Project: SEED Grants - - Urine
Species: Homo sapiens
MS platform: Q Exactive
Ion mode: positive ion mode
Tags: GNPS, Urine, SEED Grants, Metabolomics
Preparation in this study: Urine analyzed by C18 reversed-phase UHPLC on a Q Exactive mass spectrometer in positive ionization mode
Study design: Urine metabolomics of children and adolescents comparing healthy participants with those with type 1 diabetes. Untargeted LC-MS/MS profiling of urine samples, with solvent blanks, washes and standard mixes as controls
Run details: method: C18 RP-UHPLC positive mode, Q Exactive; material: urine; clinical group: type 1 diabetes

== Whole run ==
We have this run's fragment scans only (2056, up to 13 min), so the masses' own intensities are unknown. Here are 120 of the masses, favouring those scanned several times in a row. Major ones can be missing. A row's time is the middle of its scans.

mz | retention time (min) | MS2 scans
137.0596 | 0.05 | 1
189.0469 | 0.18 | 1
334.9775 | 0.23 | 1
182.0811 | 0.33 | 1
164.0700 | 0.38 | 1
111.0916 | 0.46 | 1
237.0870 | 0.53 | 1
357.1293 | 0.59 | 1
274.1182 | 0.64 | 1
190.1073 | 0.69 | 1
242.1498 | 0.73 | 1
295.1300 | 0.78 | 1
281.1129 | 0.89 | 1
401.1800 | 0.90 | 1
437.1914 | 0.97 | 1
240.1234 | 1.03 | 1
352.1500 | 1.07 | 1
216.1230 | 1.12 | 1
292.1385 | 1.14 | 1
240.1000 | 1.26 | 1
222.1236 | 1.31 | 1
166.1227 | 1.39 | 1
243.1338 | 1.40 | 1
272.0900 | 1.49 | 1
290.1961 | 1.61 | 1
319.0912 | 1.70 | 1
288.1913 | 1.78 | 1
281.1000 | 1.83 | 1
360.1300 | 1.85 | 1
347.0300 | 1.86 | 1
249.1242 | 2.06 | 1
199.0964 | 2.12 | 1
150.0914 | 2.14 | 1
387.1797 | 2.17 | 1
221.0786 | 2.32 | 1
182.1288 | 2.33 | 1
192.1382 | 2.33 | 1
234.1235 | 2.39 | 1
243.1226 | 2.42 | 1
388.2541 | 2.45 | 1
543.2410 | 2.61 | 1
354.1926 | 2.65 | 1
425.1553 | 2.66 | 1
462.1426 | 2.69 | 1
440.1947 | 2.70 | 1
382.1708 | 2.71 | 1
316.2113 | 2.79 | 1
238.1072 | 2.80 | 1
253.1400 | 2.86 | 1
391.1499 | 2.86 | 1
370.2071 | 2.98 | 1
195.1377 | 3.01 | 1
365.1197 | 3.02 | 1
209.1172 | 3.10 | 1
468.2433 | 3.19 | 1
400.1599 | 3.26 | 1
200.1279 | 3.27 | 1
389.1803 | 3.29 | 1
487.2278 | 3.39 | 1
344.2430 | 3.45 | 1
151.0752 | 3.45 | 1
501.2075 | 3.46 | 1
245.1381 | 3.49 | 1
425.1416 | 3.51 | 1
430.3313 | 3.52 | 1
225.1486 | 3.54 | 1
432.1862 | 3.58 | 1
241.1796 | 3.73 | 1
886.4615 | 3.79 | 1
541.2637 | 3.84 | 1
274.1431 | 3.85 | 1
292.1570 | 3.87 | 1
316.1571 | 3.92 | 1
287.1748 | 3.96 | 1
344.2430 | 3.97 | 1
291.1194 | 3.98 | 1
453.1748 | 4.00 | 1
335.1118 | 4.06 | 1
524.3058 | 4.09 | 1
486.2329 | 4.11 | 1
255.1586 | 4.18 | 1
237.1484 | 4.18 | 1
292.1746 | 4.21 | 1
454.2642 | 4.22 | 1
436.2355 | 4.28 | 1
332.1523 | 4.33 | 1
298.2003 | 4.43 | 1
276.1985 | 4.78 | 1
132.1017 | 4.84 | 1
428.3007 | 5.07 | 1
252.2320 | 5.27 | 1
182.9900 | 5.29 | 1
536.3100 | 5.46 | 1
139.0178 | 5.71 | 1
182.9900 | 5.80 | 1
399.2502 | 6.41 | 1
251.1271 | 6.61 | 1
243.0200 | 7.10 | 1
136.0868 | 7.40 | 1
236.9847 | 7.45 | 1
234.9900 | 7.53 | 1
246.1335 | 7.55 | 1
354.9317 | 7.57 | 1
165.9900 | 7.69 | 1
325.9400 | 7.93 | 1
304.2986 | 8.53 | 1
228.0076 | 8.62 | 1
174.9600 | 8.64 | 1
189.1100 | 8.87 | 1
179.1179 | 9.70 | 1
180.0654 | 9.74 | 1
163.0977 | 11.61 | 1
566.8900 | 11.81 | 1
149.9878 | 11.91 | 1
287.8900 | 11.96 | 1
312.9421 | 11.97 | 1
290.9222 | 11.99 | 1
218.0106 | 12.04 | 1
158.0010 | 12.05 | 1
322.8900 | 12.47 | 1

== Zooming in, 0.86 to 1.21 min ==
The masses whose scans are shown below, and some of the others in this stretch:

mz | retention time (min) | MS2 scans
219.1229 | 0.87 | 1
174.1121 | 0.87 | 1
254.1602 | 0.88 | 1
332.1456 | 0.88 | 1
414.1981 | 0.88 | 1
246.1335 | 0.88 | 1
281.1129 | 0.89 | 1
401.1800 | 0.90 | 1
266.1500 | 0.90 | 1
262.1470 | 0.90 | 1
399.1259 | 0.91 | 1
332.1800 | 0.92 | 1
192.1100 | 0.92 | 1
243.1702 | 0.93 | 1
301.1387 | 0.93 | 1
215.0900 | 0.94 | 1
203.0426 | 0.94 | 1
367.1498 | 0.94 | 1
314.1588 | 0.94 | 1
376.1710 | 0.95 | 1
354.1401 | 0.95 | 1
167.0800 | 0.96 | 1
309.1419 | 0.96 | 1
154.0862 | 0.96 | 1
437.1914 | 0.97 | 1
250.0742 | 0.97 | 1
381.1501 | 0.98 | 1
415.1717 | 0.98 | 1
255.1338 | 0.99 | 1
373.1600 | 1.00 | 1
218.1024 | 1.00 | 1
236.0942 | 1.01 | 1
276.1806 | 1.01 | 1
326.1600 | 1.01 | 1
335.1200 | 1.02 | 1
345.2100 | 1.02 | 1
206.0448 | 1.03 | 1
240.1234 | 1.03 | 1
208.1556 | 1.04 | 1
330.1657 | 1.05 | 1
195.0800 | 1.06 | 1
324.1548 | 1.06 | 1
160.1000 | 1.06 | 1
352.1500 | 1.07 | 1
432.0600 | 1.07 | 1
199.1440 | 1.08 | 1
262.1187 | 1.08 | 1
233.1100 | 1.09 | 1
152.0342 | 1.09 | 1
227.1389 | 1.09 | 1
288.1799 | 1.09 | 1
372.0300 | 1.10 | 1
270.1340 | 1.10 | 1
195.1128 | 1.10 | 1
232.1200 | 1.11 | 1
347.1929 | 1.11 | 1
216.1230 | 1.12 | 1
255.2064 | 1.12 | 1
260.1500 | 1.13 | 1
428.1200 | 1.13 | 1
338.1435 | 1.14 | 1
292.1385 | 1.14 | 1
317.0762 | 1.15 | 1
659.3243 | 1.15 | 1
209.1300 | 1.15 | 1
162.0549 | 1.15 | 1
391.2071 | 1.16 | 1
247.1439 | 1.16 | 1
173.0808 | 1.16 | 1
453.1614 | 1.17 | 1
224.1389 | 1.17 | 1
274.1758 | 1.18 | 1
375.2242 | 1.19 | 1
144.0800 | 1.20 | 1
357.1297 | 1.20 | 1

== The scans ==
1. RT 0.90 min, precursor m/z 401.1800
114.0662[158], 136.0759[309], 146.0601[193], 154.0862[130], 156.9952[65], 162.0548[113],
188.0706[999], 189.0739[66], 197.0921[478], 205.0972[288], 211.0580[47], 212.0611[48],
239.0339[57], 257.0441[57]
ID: By mass alone: 154.0862 C8H12NO2+, 136.0759 C8H10NO+, 114.0662 C4H8N3O+. Commonly read as 136.0759 (tyrosine immonium), though other structures fit. No formula scored well. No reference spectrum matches.

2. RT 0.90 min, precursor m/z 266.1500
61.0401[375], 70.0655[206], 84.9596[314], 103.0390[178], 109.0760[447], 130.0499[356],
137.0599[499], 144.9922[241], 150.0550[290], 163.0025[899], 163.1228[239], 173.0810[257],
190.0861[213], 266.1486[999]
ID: By mass alone: 163.1228 C10H15N2+, 137.0599 C8H9O2+, 130.0499 C5H8NO3+, 109.0760 C6H9N2+, 103.0390 C4H7O3+, 70.0655 C4H8N+. Commonly read as 70.0655 (proline immonium), though other structures fit. No formula scored well. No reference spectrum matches.

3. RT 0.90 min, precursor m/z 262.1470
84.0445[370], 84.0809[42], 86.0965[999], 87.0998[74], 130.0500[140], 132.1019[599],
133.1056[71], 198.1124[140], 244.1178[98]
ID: Ion formula probably C12H24NO3S+. This spectrum alone may not be enough to confirm it. Confidence 0.67.
Peaks: 84.0445 C4H6NO+; 84.0809 C5H10N+; 86.0965 C5H12N+; 130.0500 C5H8NO3+; 132.1019 C6H14NO2+; 198.1124 C10H16NO3+

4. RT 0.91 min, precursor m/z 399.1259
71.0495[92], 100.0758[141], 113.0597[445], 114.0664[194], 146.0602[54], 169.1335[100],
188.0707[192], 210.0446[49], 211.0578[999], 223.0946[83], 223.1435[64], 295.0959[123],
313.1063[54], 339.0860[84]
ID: By mass alone: 169.1335 C9H17N2O+, 114.0664 C4H8N3O+, 113.0597 C6H9O2+, 100.0758 C5H10NO+, 71.0495 C4H7O+. No formula scored well. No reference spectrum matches.

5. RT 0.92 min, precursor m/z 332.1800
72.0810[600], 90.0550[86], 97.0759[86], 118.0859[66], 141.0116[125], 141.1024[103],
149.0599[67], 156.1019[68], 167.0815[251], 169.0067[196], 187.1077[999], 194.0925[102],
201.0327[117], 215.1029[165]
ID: Tentatively Asp-Val-Val, CC(C)C(NC(=O)C(NC(=O)C(N)CC(=O)O)C(C)C)C(=O)O or a related isomer (C14H25N3O6, [M+H]+). Confidence 0.51.
Chance of each structure for C14H25N3O6 [M+H]+: Asp-Val-Val, CC(C)C(NC(=O)C(NC(=O)C(N)CC(=O)O)C(C)C)C(=O)O: 15%; Val-Asp-Val, CC(C)C(N)C(=O)NC(CC(=O)O)C(=O)NC(C(=O)O)C(C)C: 3%; something else: 82%
Peaks: 72.0810 C4H10N+; 90.0550 C3H8NO2+; 97.0759 C5H9N2+; 118.0859 C5H12NO2+; 141.1024 C7H13N2O+; 149.0599 C9H9O2+; 156.1019 C8H14NO2+; 167.0815 C8H11N2O2+; 187.1077 C8H15N2O3+; 215.1029 C9H15N2O4+

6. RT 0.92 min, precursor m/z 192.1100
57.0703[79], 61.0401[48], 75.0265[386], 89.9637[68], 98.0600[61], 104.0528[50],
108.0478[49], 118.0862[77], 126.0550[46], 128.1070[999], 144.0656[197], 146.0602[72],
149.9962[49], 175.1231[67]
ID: By mass alone: 128.1070 C7H14NO+, 118.0862 C5H12NO2+, 98.0600 C5H8NO+, 57.0703 C4H9+. No formula scored well. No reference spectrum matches.

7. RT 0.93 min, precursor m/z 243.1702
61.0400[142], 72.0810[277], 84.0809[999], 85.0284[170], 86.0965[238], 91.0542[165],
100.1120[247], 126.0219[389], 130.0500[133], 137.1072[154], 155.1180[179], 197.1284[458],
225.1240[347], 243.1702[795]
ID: C12H23N2O3+; most likely C12H22N2O3 as [M+H]+. No structure assigned. Confidence 0.89. Class: Carboxylic acids and derivatives.
Peaks: 72.0810 C4H10N+; 84.0809 C5H10N+; 85.0284 C4H5O2+; 86.0965 C5H12N+; 91.0542 C7H7+; 100.1120 C6H14N+; 130.0500 C5H8NO3+; 137.1072 C8H13N2+; 155.1180 C8H15N2O+; 197.1284 C10H17N2O2+; 243.1702 C12H23N2O3+ precursor

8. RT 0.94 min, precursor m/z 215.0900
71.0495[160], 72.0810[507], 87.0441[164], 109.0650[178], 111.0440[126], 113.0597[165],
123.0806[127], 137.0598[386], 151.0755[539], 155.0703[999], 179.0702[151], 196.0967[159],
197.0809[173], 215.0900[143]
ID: C10H15O5+; most likely C10H14O5 as [M+H]+. No structure assigned. Confidence 0.78.
Peaks: 71.0495 C4H7O+; 87.0441 C4H7O2+; 109.0650 C7H9O+; 111.0440 C6H7O2+; 113.0597 C6H9O2+; 123.0806 C8H11O+; 137.0598 C8H9O2+; 151.0755 C9H11O2+; 155.0703 C8H11O3+; 179.0702 C10H11O3+; 197.0809 C10H13O4+; 215.0900 C10H15O5+ precursor

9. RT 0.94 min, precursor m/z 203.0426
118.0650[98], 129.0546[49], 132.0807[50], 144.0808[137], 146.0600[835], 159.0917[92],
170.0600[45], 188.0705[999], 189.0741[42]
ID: Ion formula probably C8H8N2NaO3+. This ion alone may not settle the call. Some main peaks are unassigned, so the spectrum may be mixed.

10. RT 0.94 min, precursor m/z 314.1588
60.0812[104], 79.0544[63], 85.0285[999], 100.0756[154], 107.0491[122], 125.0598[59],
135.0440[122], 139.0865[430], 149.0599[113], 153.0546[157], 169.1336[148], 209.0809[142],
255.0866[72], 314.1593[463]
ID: C15H24NO6+; most likely C15H23NO6 as [M+H]+. No structure assigned. Confidence 0.90. Class: Fatty Acyls.
Peaks: 60.0812 C3H10N+; 79.0544 C6H7+; 85.0285 C4H5O2+; 100.0756 C5H10NO+; 107.0491 C7H7O+; 125.0598 C7H9O2+; 135.0440 C8H7O2+; 149.0599 C9H9O2+; 153.0546 C8H9O3+; 209.0809 C11H13O4+; 255.0866 C12H15O6+; 314.1593 C15H24NO6+ precursor

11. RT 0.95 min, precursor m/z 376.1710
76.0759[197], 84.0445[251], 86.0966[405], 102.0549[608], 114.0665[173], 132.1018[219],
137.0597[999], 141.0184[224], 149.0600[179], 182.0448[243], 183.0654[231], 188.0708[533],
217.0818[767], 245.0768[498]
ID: Tentatively Leu-Asp-Glu, CC(C)CC(N)C(=O)NC(CC(=O)O)C(=O)NC(CCC(=O)O)C(=O)O or a related isomer (C15H25N3O8, [M+H]+). Confidence 0.50. Class: Polypeptides.
Peaks: 76.0759 C3H10NO+; 84.0445 C4H6NO+; 86.0966 C5H12N+; 102.0549 C4H8NO2+; 114.0665 C4H8N3O+; 132.1018 C6H14NO2+; 137.0597 C8H9O2+; 141.0184 C6H5O4+; 149.0600 C9H9O2+; 182.0448 C8H8NO4+; 183.0654 C9H11O4+; 188.0708 C11H10NO2+; 217.0818 C8H13N2O5+; 245.0768 C9H13N2O6+

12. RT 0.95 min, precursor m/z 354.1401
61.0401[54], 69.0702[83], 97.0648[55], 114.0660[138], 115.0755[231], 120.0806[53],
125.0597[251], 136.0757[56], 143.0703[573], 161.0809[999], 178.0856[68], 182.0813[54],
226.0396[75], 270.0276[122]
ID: By mass alone: 161.0809 C7H13O4+, 143.0703 C7H11O3+, 136.0757 C8H10NO+, 125.0597 C7H9O2+, 120.0806 C8H10N+, 115.0755 C6H11O2+, 114.0660 C4H8N3O+, 97.0648 C6H9O+, 69.0702 C5H9+. Formula candidates: C14H20N5O6+ 0.15. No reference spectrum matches.

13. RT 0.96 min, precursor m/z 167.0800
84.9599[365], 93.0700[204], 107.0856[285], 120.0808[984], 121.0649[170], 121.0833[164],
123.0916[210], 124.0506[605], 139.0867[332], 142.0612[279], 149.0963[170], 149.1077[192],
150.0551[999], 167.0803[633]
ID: By mass alone: 139.0867 C7H11N2O+, 124.0506 C5H6N3O+, 123.0916 C7H11N2+, 121.0649 C8H9O+, 120.0808 C8H10N+, 93.0700 C7H9+. Commonly read as 120.0808 (phenylalanine immonium), though other structures fit. No formula scored well. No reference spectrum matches.

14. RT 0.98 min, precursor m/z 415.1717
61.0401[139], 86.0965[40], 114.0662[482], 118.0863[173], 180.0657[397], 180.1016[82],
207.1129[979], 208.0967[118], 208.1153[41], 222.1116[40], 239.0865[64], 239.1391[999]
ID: Losses from the precursor: C6H8O6 to 239.1391. By mass alone: 118.0863 C5H12NO2+, 114.0662 C4H8N3O+. Formula candidates: C19H23N6O5+ 0.21. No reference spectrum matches.

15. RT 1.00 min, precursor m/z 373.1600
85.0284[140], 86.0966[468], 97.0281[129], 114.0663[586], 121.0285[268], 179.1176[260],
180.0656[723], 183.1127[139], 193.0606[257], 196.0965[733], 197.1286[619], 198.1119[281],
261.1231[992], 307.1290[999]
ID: Losses from the precursor: C6H8O6 to 197.1286. By mass alone: 114.0663 C4H8N3O+, 97.0281 C5H5O2+, 86.0966 C5H12N+, 85.0284 C4H5O2+. Commonly read as 86.0966 (leucine or isoleucine immonium), though other structures fit. No formula scored well. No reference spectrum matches.

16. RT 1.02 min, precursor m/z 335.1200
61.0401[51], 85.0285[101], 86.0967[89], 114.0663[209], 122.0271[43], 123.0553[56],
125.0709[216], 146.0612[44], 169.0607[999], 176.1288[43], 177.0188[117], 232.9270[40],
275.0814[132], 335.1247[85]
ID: By mass alone: 169.0607 C7H9N2O3+, 125.0709 C6H9N2O+, 123.0553 C6H7N2O+, 114.0663 C4H8N3O+, 86.0967 C5H12N+, 85.0285 C4H5O2+. No formula scored well. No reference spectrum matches.

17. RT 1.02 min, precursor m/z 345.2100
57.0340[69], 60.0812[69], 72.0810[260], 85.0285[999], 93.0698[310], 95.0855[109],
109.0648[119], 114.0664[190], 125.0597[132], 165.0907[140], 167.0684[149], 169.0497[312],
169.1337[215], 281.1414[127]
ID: By mass alone: 125.0597 C7H9O2+, 114.0664 C4H8N3O+, 109.0648 C7H9O+, 95.0855 C7H11+, 93.0698 C7H9+, 85.0285 C4H5O2+, 72.0810 C4H10N+, 60.0812 C3H10N+, 57.0340 C3H5O+. Commonly read as 85.0285 (the acylcarnitine marker), though other structures fit. No formula scored well. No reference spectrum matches.

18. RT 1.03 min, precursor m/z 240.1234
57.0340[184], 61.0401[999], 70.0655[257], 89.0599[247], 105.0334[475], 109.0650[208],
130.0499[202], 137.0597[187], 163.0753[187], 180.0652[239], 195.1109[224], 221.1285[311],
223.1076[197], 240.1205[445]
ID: C12H18NO4+; most likely C12H17NO4 as [M+H]+. No structure assigned. A better scan would help confirm this. Confidence 0.80.
Peaks: 57.0340 C3H5O+; 70.0655 C4H8N+; 89.0599 C4H9O2+; 105.0334 C7H5O+; 109.0650 C7H9O+; 130.0499 C5H8NO3+; 137.0597 C8H9O2+; 163.0753 C10H11O2+; 180.0652 C9H10NO3+; 240.1205 C12H18NO4+ precursor

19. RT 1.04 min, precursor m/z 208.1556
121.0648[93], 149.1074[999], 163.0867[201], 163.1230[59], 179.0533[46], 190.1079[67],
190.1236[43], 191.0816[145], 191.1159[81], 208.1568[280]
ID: Ion formula probably C10H18N5+. Confidence 0.57.
Peaks: 149.1074 C9H13N2+; 208.1568 C10H18N5+ precursor

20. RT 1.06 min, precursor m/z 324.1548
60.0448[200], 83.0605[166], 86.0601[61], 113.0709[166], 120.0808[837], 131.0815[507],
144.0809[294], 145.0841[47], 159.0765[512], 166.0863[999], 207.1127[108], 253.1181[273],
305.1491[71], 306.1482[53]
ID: [M+H]+ of C15H21N3O5; probably Ala-Ser-Phe, CC(N)C(=O)NC(CO)C(=O)NC(Cc1ccccc1)C(=O)O or a near isomer. Confidence 0.76.
Peaks: 60.0448 C2H6NO+; 83.0605 C4H7N2+; 86.0601 C4H8NO+; 113.0709 C5H9N2O+; 120.0808 C8H10N+; 131.0815 C5H11N2O2+; 144.0809 C10H10N+; 159.0765 C6H11N2O3+; 166.0863 C9H12NO2+; 207.1127 C11H15N2O2+; 253.1181 C12H17N2O4+

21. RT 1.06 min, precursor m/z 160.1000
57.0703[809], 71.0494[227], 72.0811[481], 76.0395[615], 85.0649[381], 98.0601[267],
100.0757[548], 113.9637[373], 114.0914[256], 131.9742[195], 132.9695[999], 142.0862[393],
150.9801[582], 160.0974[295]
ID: No formula scored well. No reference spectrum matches.

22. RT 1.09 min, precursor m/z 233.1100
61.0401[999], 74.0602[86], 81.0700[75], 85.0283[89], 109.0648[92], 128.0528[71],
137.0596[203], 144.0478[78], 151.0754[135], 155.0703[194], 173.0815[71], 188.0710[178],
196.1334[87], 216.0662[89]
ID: By mass alone: 81.0700 C6H9+, 74.0602 C3H8NO+. No formula scored well. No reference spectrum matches.

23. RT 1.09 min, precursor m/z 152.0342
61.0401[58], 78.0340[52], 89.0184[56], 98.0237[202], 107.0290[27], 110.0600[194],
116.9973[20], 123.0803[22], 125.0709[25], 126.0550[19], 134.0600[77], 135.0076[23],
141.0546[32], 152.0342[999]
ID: Ion formula probably C7H6NO3+. This ion alone may not settle the call.

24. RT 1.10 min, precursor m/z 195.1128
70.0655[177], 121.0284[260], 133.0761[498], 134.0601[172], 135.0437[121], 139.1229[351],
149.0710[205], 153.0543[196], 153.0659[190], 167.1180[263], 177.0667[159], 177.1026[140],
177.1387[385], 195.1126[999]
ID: Ion formula C10H15N2O2+; adduct and structure open. Confidence 0.99.
Peaks: 70.0655 C4H8N+; 121.0284 C7H5O2+; 133.0761 C8H9N2+; 134.0601 C8H8NO+; 135.0437 C8H7O2+; 139.1229 C8H15N2+; 149.0710 C8H9N2O+; 153.0659 C7H9N2O2+; 167.1180 C9H15N2O+; 177.1026 C10H13N2O+; 195.1126 C10H15N2O2+ precursor

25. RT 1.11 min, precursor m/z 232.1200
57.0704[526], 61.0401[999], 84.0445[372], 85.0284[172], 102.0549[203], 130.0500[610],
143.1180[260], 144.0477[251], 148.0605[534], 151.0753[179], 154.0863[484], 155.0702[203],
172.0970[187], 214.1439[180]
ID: By mass alone: 172.0970 C8H14NO3+, 154.0863 C8H12NO2+, 143.1180 C7H15N2O+, 130.0500 C5H8NO3+, 84.0445 C4H6NO+, 57.0704 C4H9+. Commonly read as 84.0445 (glutamate or glutamine fragment), though other structures fit. No formula scored well. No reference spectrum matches.

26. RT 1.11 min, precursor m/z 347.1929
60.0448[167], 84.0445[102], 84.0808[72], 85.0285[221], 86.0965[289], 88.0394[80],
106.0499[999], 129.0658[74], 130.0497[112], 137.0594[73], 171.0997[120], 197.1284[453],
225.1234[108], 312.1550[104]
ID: C14H27N4O6+; most likely C14H23N3O6 as [M+NH4]+. No structure assigned. Confidence 0.97.
Chance of each structure: Gln-Ile-Ser, CCC(C)C(NC(=O)C(N)CCC(N)=O)C(=O)NC(CO)C(=O)O as [M+H]+: 5%; Gln-Leu-Ser, CC(C)CC(NC(=O)C(N)CCC(N)=O)C(=O)NC(CO)C(=O)O as [M+H]+: 5%; CC(C)CC(NC(=O)C1CCC(=O)N1)C(=O)NC(CO)C(=O)O as [M+NH4]+ (in silico): 4%; something else: 86%
Peaks: 60.0448 C2H6NO+; 84.0445 C4H6NO+; 84.0808 C5H10N+; 85.0285 C4H5O2+; 86.0965 C5H12N+; 88.0394 C3H6NO2+; 106.0499 C3H8NO3+; 129.0658 C5H9N2O2+; 130.0497 C5H8NO3+; 137.0594 C8H9O2+; 197.1284 C10H17N2O2+; 225.1234 C11H17N2O3+; 312.1550 C14H22N3O5+

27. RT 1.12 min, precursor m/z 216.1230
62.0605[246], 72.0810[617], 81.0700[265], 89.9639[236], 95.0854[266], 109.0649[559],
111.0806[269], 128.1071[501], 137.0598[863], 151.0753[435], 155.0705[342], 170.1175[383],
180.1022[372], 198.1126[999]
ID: Ion formula C10H18NO4+; adduct and structure open. Confidence 1.00.
Peaks: 62.0605 C2H8NO+; 72.0810 C4H10N+; 81.0700 C6H9+; 95.0854 C7H11+; 109.0649 C7H9O+; 111.0806 C7H11O+; 128.1071 C7H14NO+; 137.0598 C8H9O2+; 151.0753 C9H11O2+; 155.0705 C8H11O3+; 170.1175 C9H16NO2+; 180.1022 C10H14NO2+; 198.1126 C10H16NO3+

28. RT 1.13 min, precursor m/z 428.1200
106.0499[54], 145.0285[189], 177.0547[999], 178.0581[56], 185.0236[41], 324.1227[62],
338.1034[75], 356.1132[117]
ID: Ion formula C18H22NO11+; adduct and structure open. Confidence 0.94. Class: Carboxylic acids and derivatives.
Peaks: 106.0499 C3H8NO3+; 145.0285 C9H5O2+; 177.0547 C10H9O3+

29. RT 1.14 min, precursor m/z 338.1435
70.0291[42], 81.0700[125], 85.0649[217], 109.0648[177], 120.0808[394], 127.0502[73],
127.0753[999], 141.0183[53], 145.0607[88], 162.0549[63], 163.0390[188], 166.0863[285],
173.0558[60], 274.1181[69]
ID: Ion formula C13H24NO9+; adduct and structure open. Confidence 0.95.
Peaks: 81.0700 C6H9+; 85.0649 C5H9O+; 109.0648 C7H9O+; 127.0753 C7H11O2+; 141.0183 C6H5O4+; 162.0549 C9H8NO2+; 163.0390 C9H7O3+; 166.0863 C9H12NO2+

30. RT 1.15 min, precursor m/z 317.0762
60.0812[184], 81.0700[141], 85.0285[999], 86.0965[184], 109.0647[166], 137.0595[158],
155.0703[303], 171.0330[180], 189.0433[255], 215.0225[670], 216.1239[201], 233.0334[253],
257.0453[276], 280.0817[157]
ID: By mass alone: 155.0703 C8H11O3+, 109.0647 C7H9O+, 86.0965 C5H12N+, 85.0285 C4H5O2+, 81.0700 C6H9+, 60.0812 C3H10N+. Commonly read as 86.0965 (leucine or isoleucine immonium), 85.0285 (the acylcarnitine marker), though other structures fit. No formula scored well. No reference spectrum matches.

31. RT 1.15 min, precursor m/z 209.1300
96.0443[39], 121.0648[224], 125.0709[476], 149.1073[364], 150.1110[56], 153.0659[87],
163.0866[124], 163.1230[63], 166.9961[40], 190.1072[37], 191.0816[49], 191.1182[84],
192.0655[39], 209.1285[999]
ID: By mass alone: 163.1230 C10H15N2+, 153.0659 C7H9N2O2+, 149.1073 C9H13N2+, 125.0709 C6H9N2O+, 121.0648 C8H9O+, 96.0443 C5H6NO+. No formula scored well. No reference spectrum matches.

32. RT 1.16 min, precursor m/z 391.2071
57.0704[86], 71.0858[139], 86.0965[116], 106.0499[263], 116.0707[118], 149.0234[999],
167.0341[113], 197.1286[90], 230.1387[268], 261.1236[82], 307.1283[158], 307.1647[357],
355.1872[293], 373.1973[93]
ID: Ion formula probably C17H31N2O8+. Confidence 0.68.
Peaks: 57.0704 C4H9+; 71.0858 C5H11+; 86.0965 C5H12N+; 106.0499 C3H8NO3+; 116.0707 C5H10NO2+; 149.0234 C8H5O3+; 167.0341 C8H7O4+; 197.1286 C10H17N2O2+; 230.1387 C11H20NO4+; 261.1236 C14H17N2O3+; 307.1283 C15H19N2O5+; 307.1647 C16H23N2O4+; 355.1872 C17H27N2O6+; 373.1973 C17H29N2O7+

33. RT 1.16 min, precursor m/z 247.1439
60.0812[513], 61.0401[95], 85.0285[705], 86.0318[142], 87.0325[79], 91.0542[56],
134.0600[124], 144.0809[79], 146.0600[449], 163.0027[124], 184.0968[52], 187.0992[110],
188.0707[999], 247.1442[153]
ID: Ion formula C14H19N2O2+; adduct and structure open. Confidence 1.00.
Peaks: 60.0812 C3H10N+; 85.0285 C4H5O2+; 91.0542 C7H7+; 134.0600 C8H8NO+; 144.0809 C10H10N+; 146.0600 C9H8NO+; 187.0992 C12H13NO+•; 188.0707 C11H10NO2+; 247.1442 C14H19N2O2+ precursor

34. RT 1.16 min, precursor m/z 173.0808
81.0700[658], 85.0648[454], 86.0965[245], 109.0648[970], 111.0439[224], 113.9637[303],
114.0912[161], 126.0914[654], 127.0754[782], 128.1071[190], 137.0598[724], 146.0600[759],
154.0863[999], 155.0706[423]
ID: Losses from the precursor: H2O to 155.0706, 2 H2O to 137.0598, CH2O2 to 127.0754, CH2O2 + H2O to 109.0648. By mass alone: 155.0706 C8H11O3+, 127.0754 C7H11O2+, 111.0439 C6H7O2+, 109.0648 C7H9O+, 85.0648 C5H9O+, 81.0700 C6H9+. No formula scored well. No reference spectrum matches.

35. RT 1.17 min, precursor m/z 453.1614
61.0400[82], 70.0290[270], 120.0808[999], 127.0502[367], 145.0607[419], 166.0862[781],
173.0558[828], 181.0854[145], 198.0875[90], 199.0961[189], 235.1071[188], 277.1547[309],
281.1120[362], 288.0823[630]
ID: C19H25N4O9+; most likely C19H24N4O9 as [M+H]+. No structure assigned. Confidence 0.98.
Chance of each structure for C19H24N4O9 [M+H]+: NCC(=O)NC(CC(=O)O)C(=O)NC(CC(=O)O)C(=O)NC(Cc1ccccc1)C(=O)O (in silico): 7%; NC(CC(=O)O)C(=O)NCC(=O)NC(CC(=O)O)C(=O)NC(Cc1ccccc1)C(=O)O (in silico): 4%; something else: 89%
Peaks: 70.0290 C3H4NO+; 120.0808 C8H10N+; 127.0502 C5H7N2O2+; 145.0607 C5H9N2O3+; 166.0862 C9H12NO2+; 173.0558 C6H9N2O4+; 181.0854 C10H13O3+; 198.0875 C8H12N3O3+; 199.0961 C10H15O4+; 235.1071 C12H15N2O3+; 277.1547 C15H21N2O3+; 288.0823 C10H14N3O7+

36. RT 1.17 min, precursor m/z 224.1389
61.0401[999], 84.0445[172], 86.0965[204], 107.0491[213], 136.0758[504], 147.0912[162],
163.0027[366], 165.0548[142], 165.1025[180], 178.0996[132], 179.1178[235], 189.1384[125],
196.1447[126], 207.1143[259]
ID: Ion formula probably C11H18N3O2+. Confidence 0.78.
Peaks: 84.0445 C4H6NO+; 86.0965 C5H12N+; 107.0491 C7H7O+; 136.0758 C8H10NO+; 147.0912 C9H11N2+; 165.1025 C9H13N2O+; 179.1178 C10H15N2O+; 196.1447 C10H18N3O+

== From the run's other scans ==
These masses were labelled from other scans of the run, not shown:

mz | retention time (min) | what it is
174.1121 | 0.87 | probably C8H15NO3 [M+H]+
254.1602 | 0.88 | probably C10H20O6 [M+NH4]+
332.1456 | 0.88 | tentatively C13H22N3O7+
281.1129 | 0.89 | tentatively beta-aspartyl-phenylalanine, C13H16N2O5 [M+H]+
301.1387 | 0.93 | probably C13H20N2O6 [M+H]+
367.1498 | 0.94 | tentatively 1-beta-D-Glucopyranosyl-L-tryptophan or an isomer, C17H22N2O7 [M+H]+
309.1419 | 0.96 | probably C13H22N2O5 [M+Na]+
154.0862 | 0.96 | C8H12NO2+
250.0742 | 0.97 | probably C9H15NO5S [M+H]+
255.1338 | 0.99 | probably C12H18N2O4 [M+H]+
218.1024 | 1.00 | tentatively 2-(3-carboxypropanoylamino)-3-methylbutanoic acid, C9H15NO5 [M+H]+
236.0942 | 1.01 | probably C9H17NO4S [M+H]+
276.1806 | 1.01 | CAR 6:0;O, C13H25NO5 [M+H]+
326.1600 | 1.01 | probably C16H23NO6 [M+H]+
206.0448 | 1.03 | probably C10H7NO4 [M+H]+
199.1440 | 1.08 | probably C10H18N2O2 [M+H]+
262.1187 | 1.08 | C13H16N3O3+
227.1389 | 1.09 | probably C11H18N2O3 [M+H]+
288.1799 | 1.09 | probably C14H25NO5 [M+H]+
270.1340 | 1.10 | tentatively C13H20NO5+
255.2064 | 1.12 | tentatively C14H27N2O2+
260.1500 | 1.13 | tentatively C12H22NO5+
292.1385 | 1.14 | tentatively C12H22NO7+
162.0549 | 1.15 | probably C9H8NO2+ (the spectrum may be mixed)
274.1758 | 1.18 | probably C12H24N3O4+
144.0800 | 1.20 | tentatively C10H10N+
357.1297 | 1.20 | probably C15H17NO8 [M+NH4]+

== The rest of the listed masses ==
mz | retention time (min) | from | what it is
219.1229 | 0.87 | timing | probably [M+H-H2O]+ of the molecule that gives 254.1602 (C10H20O6)
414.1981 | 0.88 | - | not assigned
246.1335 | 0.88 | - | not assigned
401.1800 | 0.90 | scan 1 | not assigned
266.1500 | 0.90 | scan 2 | not assigned
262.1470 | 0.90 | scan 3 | tentatively C12H24NO3S+
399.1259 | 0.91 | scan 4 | not assigned
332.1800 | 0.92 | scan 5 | tentatively Asp-Val-Val or an isomer, C14H25N3O6 [M+H]+
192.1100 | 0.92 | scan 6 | not assigned
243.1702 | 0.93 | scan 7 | probably C12H22N2O3 [M+H]+
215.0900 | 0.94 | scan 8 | probably C10H14O5 [M+H]+
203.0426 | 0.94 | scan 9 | tentatively C8H8N2NaO3+ (the spectrum may be mixed)
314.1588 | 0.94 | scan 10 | probably C15H23NO6 [M+H]+
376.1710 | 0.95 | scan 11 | tentatively Leu-Asp-Glu or an isomer, C15H25N3O8 [M+H]+
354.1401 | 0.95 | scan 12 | not assigned
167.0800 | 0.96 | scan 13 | not assigned
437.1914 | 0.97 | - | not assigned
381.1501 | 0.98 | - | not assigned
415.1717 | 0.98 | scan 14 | not assigned
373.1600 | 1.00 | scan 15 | not assigned
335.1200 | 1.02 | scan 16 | not assigned
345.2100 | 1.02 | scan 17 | not assigned
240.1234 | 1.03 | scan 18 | probably C12H17NO4 [M+H]+
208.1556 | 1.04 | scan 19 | tentatively C10H18N5+
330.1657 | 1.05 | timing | probably [M+H]+ of the molecule that gives 347.1929 (C14H23N3O6)
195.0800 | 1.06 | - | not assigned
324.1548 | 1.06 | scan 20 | likely Ala-Ser-Phe or an isomer, C15H21N3O5 [M+H]+
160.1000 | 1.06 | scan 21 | not assigned
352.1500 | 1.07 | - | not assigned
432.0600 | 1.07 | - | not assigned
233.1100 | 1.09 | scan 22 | not assigned
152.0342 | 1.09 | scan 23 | tentatively C7H6NO3+
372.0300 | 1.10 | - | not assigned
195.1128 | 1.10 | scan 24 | C10H15N2O2+
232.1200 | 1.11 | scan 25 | not assigned
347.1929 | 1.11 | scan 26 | probably C14H23N3O6 [M+NH4]+
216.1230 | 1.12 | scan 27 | C10H18NO4+
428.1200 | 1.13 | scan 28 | C18H22NO11+
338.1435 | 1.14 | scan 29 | C13H24NO9+
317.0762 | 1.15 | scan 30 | not assigned
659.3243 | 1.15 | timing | probably [2M+H]+ of the molecule that gives 347.1929 (C14H23N3O6)
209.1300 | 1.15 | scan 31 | not assigned
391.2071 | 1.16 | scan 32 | tentatively C17H31N2O8+
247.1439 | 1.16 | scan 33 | C14H19N2O2+
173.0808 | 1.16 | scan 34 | not assigned
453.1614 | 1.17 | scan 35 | probably C19H24N4O9 [M+H]+
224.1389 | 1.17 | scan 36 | tentatively C11H18N3O2+
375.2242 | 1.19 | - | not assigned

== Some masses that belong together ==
- At 0.88 min, 2 masses probably come from one molecule, C10H20O6: 254.1602 [M+NH4]+ and 219.1229 [M+H-H2O]+.
- At 1.11 min, 3 masses probably come from one molecule, C14H23N3O6: 347.1929 [M+NH4]+, 330.1657 [M+H]+ and 659.3243 [2M+H]+.